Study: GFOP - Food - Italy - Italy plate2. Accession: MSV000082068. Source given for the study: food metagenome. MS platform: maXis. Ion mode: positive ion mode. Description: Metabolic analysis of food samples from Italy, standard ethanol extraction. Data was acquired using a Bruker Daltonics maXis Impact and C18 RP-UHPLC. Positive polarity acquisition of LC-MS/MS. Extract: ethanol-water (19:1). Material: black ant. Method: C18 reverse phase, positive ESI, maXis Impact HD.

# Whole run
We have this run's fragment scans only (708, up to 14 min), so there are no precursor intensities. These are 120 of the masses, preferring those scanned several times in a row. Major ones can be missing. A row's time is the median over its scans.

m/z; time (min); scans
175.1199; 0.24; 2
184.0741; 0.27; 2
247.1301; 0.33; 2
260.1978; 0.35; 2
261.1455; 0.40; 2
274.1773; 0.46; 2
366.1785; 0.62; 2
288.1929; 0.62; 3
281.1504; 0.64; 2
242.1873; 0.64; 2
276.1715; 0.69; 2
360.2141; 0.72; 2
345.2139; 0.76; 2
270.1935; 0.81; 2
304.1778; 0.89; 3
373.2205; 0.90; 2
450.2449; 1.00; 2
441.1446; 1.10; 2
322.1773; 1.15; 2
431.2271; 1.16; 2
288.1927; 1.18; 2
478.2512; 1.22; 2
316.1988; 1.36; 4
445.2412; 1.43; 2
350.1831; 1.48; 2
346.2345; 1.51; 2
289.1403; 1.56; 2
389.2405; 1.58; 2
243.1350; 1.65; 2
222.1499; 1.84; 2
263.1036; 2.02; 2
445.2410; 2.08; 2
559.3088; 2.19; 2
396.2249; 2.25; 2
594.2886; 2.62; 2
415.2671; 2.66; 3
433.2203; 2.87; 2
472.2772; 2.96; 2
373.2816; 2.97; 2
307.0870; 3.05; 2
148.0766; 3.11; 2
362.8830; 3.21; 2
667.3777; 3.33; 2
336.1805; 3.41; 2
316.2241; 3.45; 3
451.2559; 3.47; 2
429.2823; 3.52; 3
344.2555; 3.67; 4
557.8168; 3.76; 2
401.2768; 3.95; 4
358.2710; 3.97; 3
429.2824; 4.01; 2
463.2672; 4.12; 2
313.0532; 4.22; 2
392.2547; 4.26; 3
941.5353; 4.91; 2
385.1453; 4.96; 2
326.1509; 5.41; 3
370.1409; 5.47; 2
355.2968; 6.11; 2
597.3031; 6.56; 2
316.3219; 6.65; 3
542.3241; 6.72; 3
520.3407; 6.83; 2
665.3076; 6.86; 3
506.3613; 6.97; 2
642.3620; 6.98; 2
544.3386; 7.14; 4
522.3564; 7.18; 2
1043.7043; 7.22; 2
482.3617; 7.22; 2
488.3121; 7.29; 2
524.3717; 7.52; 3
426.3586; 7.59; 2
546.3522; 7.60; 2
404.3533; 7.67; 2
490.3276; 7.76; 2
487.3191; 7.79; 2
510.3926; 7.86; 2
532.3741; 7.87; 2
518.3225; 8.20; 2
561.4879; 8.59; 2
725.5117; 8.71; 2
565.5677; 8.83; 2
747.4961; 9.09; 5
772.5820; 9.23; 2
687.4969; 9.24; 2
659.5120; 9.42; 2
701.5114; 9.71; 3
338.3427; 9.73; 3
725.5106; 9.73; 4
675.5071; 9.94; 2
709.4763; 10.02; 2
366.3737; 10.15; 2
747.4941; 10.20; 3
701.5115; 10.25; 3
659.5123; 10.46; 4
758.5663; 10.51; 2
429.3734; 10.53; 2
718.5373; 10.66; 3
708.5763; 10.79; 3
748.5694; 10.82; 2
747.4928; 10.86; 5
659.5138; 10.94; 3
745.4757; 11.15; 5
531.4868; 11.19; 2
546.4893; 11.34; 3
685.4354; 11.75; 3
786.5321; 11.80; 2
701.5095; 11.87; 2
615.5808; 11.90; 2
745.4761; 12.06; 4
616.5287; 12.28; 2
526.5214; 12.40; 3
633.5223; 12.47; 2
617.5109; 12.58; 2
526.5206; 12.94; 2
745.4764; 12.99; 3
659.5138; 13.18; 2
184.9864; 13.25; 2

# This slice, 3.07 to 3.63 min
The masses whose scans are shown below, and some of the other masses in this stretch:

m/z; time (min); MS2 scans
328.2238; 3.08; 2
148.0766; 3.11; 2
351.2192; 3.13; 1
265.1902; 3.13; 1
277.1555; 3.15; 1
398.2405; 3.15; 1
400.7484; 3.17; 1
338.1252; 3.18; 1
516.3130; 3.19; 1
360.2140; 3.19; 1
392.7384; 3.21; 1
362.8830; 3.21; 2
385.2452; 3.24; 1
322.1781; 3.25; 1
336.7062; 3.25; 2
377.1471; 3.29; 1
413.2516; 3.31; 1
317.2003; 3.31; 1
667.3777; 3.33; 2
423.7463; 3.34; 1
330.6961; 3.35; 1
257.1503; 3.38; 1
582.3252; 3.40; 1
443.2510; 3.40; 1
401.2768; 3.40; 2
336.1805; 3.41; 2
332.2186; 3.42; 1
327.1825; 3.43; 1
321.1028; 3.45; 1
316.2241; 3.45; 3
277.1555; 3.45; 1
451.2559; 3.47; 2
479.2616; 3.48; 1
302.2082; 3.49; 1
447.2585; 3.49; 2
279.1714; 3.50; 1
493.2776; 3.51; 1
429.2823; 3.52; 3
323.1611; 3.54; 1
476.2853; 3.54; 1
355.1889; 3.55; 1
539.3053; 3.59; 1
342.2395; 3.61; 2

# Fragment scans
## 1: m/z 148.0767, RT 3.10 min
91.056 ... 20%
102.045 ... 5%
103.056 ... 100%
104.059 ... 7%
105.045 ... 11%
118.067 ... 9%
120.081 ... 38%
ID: Fragments: 120.081 C8H10N+, 118.067 C8H8N+, 103.056 C8H7+. Composition C9H10NO+; not identified further. Confidence 1.00.

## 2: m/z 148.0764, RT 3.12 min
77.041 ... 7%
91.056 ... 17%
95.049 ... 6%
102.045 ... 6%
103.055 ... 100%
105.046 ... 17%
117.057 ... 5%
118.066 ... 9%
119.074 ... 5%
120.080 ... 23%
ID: Composition C9H10NO+; not identified further. Confidence 1.00.

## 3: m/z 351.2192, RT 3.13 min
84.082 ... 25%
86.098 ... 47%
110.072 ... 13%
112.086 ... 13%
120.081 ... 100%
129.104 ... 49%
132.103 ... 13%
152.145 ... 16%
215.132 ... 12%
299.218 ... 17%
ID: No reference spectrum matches. No formula scored well. Small ions: 152.145 C10H18N+, 129.104 C6H13N2O+, 120.081 C8H10N+, 84.082 C5H10N+. Often a marker: 120.081 (phenylalanine immonium), 84.082 (lysine or pipecolate immonium); isomers are possible.

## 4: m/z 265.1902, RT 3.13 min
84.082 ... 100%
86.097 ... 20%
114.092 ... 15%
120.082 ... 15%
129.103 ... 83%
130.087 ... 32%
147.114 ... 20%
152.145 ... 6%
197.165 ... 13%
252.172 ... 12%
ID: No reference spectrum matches. No formula scored well. Small ions: 152.145 C10H18N+, 130.087 C6H12NO2+, 120.082 C8H10N+, 114.092 C6H12NO+, 86.097 C5H12N+. Often a marker: 120.082 (phenylalanine immonium), 86.097 (leucine or isoleucine immonium); isomers are possible.

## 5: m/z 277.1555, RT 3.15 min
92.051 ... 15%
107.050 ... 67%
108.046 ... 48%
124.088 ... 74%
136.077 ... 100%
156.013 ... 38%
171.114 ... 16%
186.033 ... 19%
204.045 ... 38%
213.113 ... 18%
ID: Assigned ions: 136.077 C8H10NO+, 107.050 C7H7O+. [M+H]+ of C15H20N2O3; probably Cyclo(Tyr-Leu), CC(C)CC1NC(=O)C(Cc2ccc(O)cc2)NC1=O or a near isomer. Confidence 0.72. Likely class: Carboxylic acids and derivatives.

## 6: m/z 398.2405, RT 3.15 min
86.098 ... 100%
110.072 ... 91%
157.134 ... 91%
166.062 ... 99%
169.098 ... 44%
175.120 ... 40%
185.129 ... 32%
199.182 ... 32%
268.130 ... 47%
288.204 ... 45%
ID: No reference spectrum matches. No formula scored well. Small ions: 169.098 C8H13N2O2+, 86.098 C5H12N+. Often a marker: 86.098 (leucine or isoleucine immonium); isomers are possible.

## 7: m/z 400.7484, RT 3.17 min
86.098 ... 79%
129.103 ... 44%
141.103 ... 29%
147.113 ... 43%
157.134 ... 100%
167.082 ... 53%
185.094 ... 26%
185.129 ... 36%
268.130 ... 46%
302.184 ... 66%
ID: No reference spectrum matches. No formula scored well. Small ions: 147.113 C6H15N2O2+.

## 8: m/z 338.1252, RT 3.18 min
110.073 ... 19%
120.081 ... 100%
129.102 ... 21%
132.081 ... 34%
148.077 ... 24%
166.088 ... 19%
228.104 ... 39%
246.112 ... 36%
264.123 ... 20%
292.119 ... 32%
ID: Assigned ions: 292.119 C15H18NO5+, 228.104 C14H14NO2+, 166.088 C9H12NO2+, 148.077 C9H10NO+, 132.081 C9H10N+, 120.081 C8H10N+. Tentative composition C16H20NO7+. Confidence 0.79.
Candidates for C16H19NO7 [M+H]+, with the chance of each:
O=C(O)C(Cc1ccccc1)NCC(=O)C1CC(O)C(O)C(=O)O1 0.16
none of these 0.84

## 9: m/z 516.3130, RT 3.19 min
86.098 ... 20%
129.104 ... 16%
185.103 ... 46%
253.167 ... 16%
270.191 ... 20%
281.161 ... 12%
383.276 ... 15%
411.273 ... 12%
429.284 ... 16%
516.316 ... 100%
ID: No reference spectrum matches. No formula scored well. Small ions: 129.104 C6H13N2O+, 86.098 C5H12N+. Often a marker: 86.098 (leucine or isoleucine immonium); isomers are possible.

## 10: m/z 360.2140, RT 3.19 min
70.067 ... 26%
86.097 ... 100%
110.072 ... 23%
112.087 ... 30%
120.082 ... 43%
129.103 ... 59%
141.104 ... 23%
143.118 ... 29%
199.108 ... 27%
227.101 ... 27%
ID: Tentative composition C16H30N3O6+. This spectrum alone may not be enough to confirm it. Confidence 0.63.

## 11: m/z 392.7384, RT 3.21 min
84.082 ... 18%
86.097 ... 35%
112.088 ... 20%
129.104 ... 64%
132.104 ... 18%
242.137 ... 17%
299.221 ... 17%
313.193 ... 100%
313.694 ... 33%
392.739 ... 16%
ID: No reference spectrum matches. No formula scored well. Small ions: 132.104 C6H14NO2+, 129.104 C6H13N2O+, 112.088 C5H10N3+, 86.097 C5H12N+. Often a marker: 86.097 (leucine or isoleucine immonium); isomers are possible.

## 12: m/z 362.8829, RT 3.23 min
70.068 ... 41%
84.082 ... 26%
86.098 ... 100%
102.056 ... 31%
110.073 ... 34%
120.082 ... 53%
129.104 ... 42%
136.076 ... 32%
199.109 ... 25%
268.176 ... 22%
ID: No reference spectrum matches. No formula scored well. Small ions: 129.104 C6H13N2O+, 120.082 C8H10N+, 102.056 C4H8NO2+, 86.098 C5H12N+, 84.082 C5H10N+. Often a marker: 120.082 (phenylalanine immonium), 86.098 (leucine or isoleucine immonium), 84.082 (lysine or pipecolate immonium); isomers are possible.

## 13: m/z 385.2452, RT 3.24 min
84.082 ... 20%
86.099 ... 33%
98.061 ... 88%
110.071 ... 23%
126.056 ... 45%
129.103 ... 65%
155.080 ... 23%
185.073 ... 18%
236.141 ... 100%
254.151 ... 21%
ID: Assigned ions: 236.141 C12H18N3O2+, 129.103 C6H13N2O+, 98.061 C5H8NO+. Tentative composition C18H33N4O5+. Confidence 0.85.

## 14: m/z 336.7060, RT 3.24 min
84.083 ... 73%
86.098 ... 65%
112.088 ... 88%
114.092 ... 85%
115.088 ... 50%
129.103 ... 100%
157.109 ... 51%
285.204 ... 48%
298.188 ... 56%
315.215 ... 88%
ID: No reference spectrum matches. No formula scored well. Small ions: 129.103 C6H13N2O+, 115.088 C5H11N2O+, 114.092 C6H12NO+, 112.088 C5H10N3+.

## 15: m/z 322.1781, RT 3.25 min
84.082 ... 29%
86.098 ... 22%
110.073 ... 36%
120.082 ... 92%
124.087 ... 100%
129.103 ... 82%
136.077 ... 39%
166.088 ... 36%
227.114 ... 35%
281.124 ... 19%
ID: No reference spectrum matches. No formula scored well. Small ions: 166.088 C9H12NO2+, 136.077 C8H10NO+, 120.082 C8H10N+, 84.082 C5H10N+. Often a marker: 136.077 (tyrosine immonium), 120.082 (phenylalanine immonium), 84.082 (lysine or pipecolate immonium); isomers are possible.

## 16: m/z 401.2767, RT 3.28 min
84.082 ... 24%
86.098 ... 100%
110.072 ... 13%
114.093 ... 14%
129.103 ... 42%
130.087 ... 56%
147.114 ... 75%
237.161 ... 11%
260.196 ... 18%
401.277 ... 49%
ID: Assigned ions: 147.114 C6H15N2O2+, 130.087 C6H12NO2+, 129.103 C6H13N2O+, 114.093 C6H12NO+, 86.098 C5H12N+, 84.082 C5H10N+. Level 3: related to the [M+H]+ ion of isoleucylisoleucyllysine, CCC(C)C(N)C(=O)NC(C(=O)NC(CCCCN)C(=O)O)C(C)CC, with +CO (+27.9949 Da). 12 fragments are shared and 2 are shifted. Likely C19H36N4O5, observed as [M+H]+. Treat the relationship as a lead only.

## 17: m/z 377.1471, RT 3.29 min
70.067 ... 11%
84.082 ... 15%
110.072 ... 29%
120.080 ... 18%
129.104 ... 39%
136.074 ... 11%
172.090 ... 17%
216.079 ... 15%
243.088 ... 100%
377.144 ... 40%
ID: Fragment formulas: 216.079 C11H10N3O2+, 110.072 C5H8N3+. [M+H]+ of C17H20N4O6; best candidate, uncertain: Riboflavin, Cc1cc2nc3c(=O)[nH]c(=O)nc-3n(CC(O)C(O)C(O)CO)c2cc1C. Confidence 0.58.
Candidates for C17H20N4O6 [M+H]+, with the chance of each:
Riboflavin, Cc1cc2nc3c(=O)[nH]c(=O)nc-3n(CC(O)C(O)C(O)CO)c2cc1C 0.58
Cc1cc2nc3[nH]c(=O)n(CC(O)C(O)C(O)CO)c(=O)c3nc2cc1C 0.09
Cc1cc2nc(-c3nnco3)c(=O)n(CC(O)C(O)C(O)CO)c2cc1C 0.08
Cc1cccc2c1nc1c(=O)n(C)c(=O)nc-1n2CC(O)C(O)C(O)CO 0.06
none of these 0.19

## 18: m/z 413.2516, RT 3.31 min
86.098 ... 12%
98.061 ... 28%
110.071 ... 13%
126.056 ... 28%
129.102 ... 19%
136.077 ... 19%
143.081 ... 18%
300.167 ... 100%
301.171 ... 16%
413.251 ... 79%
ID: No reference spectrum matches. No formula scored well. Small ions: 126.056 C6H8NO2+, 110.071 C5H8N3+, 98.061 C5H8NO+, 86.098 C5H12N+.

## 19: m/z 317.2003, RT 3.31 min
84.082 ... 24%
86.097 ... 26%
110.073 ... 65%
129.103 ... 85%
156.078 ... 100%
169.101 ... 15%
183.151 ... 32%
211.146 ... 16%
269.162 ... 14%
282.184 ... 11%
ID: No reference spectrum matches. No formula scored well. Small ions: 156.078 C6H10N3O2+, 129.103 C6H13N2O+, 86.097 C5H12N+. Often a marker: 86.097 (leucine or isoleucine immonium); isomers are possible.

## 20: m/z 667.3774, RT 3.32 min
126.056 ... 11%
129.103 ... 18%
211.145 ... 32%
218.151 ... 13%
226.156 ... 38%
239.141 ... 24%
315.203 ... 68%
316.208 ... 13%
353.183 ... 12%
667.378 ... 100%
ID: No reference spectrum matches. No formula scored well.

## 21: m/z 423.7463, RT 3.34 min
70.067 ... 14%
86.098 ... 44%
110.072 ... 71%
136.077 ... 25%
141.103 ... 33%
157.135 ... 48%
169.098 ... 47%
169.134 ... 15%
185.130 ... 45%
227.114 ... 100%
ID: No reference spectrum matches. No formula scored well. Small ions: 157.135 C8H17N2O+, 136.077 C8H10NO+, 86.098 C5H12N+. Often a marker: 136.077 (tyrosine immonium), 86.098 (leucine or isoleucine immonium); isomers are possible.

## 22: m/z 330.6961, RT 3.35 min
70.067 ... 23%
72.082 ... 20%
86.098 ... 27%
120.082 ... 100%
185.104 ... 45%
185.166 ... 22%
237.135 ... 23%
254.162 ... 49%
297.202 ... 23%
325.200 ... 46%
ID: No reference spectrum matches. No formula scored well. Small ions: 120.082 C8H10N+, 86.098 C5H12N+. Often a marker: 120.082 (phenylalanine immonium), 86.098 (leucine or isoleucine immonium); isomers are possible.

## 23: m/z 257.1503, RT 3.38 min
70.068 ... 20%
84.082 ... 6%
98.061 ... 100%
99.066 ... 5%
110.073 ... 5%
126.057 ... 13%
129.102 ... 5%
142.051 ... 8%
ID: Tentative composition C12H21N2O4+. This spectrum alone may not be enough to confirm it. Confidence 0.56.
Candidates for C12H20N2O4 [M+H]+, with the chance of each:
5-amino-2-(hept-2-enoylamino)-5-oxopentanoic acid, CCCCC=CC(=O)NC(CCC(N)=O)C(=O)O (in silico) 0.06
N(2)-[(2E)-3-methylhex-2-enoyl]-glutamine, CCCC(C)=CC(=O)NC(CCC(N)=O)C(=O)O 0.04
none of these 0.90

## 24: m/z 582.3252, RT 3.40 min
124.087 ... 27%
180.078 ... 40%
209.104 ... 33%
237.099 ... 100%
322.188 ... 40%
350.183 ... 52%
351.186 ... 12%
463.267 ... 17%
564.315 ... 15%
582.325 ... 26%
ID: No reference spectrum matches. No formula scored well. Small ions: 124.087 C6H10N3+.

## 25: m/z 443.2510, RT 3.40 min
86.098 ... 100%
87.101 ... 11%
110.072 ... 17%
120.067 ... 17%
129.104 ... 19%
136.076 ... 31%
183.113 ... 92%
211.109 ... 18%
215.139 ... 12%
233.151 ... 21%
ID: Assigned ions: 233.151 C10H21N2O4+, 183.113 C9H15N2O2+, 86.098 C5H12N+. Tentative composition C20H35N4O7+. Confidence 0.78.

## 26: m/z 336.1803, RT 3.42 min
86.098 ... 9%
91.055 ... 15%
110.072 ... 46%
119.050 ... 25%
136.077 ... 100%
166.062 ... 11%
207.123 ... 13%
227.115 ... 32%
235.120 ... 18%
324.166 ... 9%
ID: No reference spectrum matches. No formula scored well. Small ions: 136.077 C8H10NO+, 110.072 C5H8N3+, 91.055 C7H7+, 86.098 C5H12N+. Often a marker: 136.077 (tyrosine immonium), 110.072 (histidine immonium), 91.055 (benzyl or tropylium); isomers are possible.

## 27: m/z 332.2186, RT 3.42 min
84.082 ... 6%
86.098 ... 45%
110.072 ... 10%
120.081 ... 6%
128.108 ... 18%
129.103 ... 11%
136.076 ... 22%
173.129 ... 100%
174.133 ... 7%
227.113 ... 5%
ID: Fragments: 173.129 C8H17N2O2+, 86.098 C5H12N+. Likely formula C15H29N3O5 ([M+H]+, ion C15H30N3O5+). Confidence 0.93. Likely class: Carboxylic acids and derivatives.
Candidates for C15H29N3O5 [M+H]+, with the chance of each:
Ser-Ile-Ile, CCC(C)C(NC(=O)C(NC(=O)C(N)CO)C(C)CC)C(=O)O 0.16
Ser-Ile-Leu, CCC(C)C(NC(=O)C(N)CO)C(=O)NC(CC(C)C)C(=O)O 0.10
Ser-Leu-Leu, CC(C)CC(NC(=O)C(CC(C)C)NC(=O)C(N)CO)C(=O)O 0.04
Ser-Leu-Ile, CCC(C)C(NC(=O)C(CC(C)C)NC(=O)C(N)CO)C(=O)O 0.04
none of these 0.66

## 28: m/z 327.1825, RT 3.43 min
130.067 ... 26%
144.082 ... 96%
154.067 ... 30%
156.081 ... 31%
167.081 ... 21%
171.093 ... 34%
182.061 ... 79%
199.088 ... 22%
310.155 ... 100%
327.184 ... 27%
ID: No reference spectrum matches. No formula scored well. Small ions: 156.081 C11H10N+, 154.067 C11H8N+, 144.082 C10H10N+, 130.067 C9H8N+. Often a marker: 130.067 (indole methylene); isomers are possible.

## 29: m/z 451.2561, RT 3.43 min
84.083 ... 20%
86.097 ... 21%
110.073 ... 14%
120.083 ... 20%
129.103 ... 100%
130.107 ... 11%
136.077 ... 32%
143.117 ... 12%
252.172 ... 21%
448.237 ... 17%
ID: Assigned ions: 252.172 C13H22N3O2+, 136.077 C8H10NO+, 129.103 C6H13N2O+, 110.073 C5H8N3+, 86.097 C5H12N+. Tentative composition C22H35N4O6+. Confidence 0.64.

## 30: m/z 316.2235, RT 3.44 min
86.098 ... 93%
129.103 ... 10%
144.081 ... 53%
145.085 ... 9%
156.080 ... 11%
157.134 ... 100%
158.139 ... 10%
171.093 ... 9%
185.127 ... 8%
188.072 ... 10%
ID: Likely formula C15H29N3O4 ([M+H]+, ion C15H30N3O4+). This scan alone may not settle the call. Confidence 0.93.
Candidates for C15H29N3O4 [M+H]+, with the chance of each:
Leu-Ala-Leu, CC(C)CC(N)C(=O)NC(C)C(=O)NC(CC(C)C)C(=O)O 0.12
none of these 0.88

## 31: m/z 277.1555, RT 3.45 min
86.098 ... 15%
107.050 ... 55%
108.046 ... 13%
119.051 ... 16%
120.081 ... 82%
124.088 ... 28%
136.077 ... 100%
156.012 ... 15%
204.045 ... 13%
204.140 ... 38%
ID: Composition C15H21N2O3+; not identified further. Confidence 0.99. Likely class: Carboxylic acids and derivatives.

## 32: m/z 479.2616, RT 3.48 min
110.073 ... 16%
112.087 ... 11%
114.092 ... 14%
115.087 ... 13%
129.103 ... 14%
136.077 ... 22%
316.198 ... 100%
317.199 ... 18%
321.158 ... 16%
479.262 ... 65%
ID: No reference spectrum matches. No formula scored well. Small ions: 136.077 C8H10NO+, 115.087 C5H11N2O+, 112.087 C5H10N3+. Often a marker: 136.077 (tyrosine immonium); isomers are possible.

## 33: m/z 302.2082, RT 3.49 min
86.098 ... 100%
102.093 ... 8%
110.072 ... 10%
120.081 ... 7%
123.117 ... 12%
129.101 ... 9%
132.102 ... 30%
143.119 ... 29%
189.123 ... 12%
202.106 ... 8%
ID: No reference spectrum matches. No formula scored well. Small ions: 143.119 C7H15N2O+, 120.081 C8H10N+, 110.072 C5H8N3+.

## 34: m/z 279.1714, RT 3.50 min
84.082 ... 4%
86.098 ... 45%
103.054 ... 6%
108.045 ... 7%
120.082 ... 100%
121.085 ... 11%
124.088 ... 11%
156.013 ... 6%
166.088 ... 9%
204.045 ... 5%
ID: Assigned product ions: 166.088 C9H12NO2+, 120.082 C8H10N+, 108.045 C6H6NO+, 103.054 C8H7+. [M+H]+ of C15H22N2O3; a weak lead is H-Leu-Phe-OH, CC(C)CC(N)C(=O)NC(Cc1ccccc1)C(=O)O or something close to it. Confidence 0.61. Likely class: Carboxylic acids and derivatives.
Candidates for C15H22N2O3 [M+H]+, with the chance of each:
H-Leu-Phe-OH, CC(C)CC(N)C(=O)NC(Cc1ccccc1)C(=O)O 0.10
H-Phe-Leu-OH, CC(C)CC(NC(=O)C(N)Cc1ccccc1)C(=O)O 0.06
H-Ile-Phe, CCC(C)C(N)C(=O)NC(Cc1ccccc1)C(=O)O 0.05
none of these 0.79

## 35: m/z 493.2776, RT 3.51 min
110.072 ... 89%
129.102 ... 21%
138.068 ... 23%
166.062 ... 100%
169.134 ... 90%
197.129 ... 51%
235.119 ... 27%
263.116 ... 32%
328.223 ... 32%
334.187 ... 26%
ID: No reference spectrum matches. Ranked ion formulas (unconfirmed): C23H37N6O6+ 0.11. Small ions: 110.072 C5H8N3+. Often a marker: 110.072 (histidine immonium); isomers are possible.

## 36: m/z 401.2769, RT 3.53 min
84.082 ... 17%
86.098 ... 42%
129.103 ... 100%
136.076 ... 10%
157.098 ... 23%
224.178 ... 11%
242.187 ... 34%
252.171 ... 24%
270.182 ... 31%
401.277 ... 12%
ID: Likely formula C19H36N4O5 ([M+H]+, ion C19H37N4O5+). Confidence 0.94.

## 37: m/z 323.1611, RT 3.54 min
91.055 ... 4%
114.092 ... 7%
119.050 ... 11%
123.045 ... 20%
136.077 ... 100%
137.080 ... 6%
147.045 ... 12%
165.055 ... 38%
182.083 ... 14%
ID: Assigned ions: 165.055 C9H9O3+, 136.077 C8H10NO+. Likely formula C16H22N2O5 ([M+H]+, ion C16H23N2O5+). Confidence 0.97. Likely class: Carboxylic acids and derivatives.

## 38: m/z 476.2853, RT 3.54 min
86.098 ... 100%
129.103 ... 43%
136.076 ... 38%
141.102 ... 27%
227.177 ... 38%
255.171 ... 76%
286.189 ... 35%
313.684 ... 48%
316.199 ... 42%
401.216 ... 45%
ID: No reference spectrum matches. No formula scored well. Small ions: 129.103 C6H13N2O+.

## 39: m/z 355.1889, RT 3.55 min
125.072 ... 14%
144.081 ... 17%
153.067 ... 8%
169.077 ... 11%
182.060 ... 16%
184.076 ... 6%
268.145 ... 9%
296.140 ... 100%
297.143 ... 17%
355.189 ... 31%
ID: Assigned ions: 182.060 C12H8NO+, 144.081 C10H10N+, 125.072 C6H9N2O+. [M+H]+ of C18H22N6O2; a weak lead is NC(N)=NCCCC1NC(=O)C2Cc3c([nH]c4ccccc34)CN2C1=O or something close to it. Confidence 0.51.

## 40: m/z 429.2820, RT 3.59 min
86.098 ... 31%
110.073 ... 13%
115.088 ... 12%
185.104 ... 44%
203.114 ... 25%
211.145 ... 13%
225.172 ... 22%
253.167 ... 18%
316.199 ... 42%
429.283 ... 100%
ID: Tentative composition C19H37N6O5+. This scan alone may not settle the call. Confidence 0.76.

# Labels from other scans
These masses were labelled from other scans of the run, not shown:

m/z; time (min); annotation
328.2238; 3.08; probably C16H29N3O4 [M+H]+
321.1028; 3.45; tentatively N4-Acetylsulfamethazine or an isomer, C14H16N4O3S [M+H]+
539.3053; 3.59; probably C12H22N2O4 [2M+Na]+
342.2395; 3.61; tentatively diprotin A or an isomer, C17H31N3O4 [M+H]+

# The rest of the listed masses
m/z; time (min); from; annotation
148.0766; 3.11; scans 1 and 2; C9H10NO+
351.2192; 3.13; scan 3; no label
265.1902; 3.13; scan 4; no label
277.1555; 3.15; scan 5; likely Cyclo(Tyr-Leu) or an isomer, C15H20N2O3 [M+H]+
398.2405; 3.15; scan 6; no label
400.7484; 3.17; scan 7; no label
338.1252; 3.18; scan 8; tentatively C16H20NO7+
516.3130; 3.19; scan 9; no label
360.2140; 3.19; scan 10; tentatively C16H30N3O6+
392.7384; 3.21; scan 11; no label
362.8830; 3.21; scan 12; no label
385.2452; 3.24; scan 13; tentatively C18H33N4O5+
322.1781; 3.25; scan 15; no label
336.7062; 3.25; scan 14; no label
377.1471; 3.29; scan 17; tentatively Riboflavin, C17H20N4O6 [M+H]+
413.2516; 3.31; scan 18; no label
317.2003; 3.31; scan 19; no label
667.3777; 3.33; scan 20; no label
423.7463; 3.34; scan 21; no label
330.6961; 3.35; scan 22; no label
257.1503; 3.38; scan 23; tentatively C12H21N2O4+
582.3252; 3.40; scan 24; no label
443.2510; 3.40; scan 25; tentatively C20H35N4O7+
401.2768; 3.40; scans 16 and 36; probably C19H36N4O5 [M+H]+
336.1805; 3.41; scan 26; no label
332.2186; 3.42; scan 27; probably C15H29N3O5 [M+H]+
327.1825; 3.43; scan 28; no label
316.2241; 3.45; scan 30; probably C15H29N3O4 [M+H]+
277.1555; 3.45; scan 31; C15H21N2O3+
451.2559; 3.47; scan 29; tentatively C22H35N4O6+
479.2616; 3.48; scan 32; no label
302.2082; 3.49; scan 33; no label
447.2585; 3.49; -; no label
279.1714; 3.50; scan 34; tentatively H-Leu-Phe-OH or an isomer, C15H22N2O3 [M+H]+
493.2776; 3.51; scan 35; no label
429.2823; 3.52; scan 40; tentatively C19H37N6O5+
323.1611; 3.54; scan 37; probably C16H22N2O5 [M+H]+
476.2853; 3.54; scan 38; no label
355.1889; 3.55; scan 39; tentatively NC(N)=NCCCC1NC(=O)C2Cc3c([nH]c4ccccc34)CN2C1=O or an isomer, C18H22N6O2 [M+H]+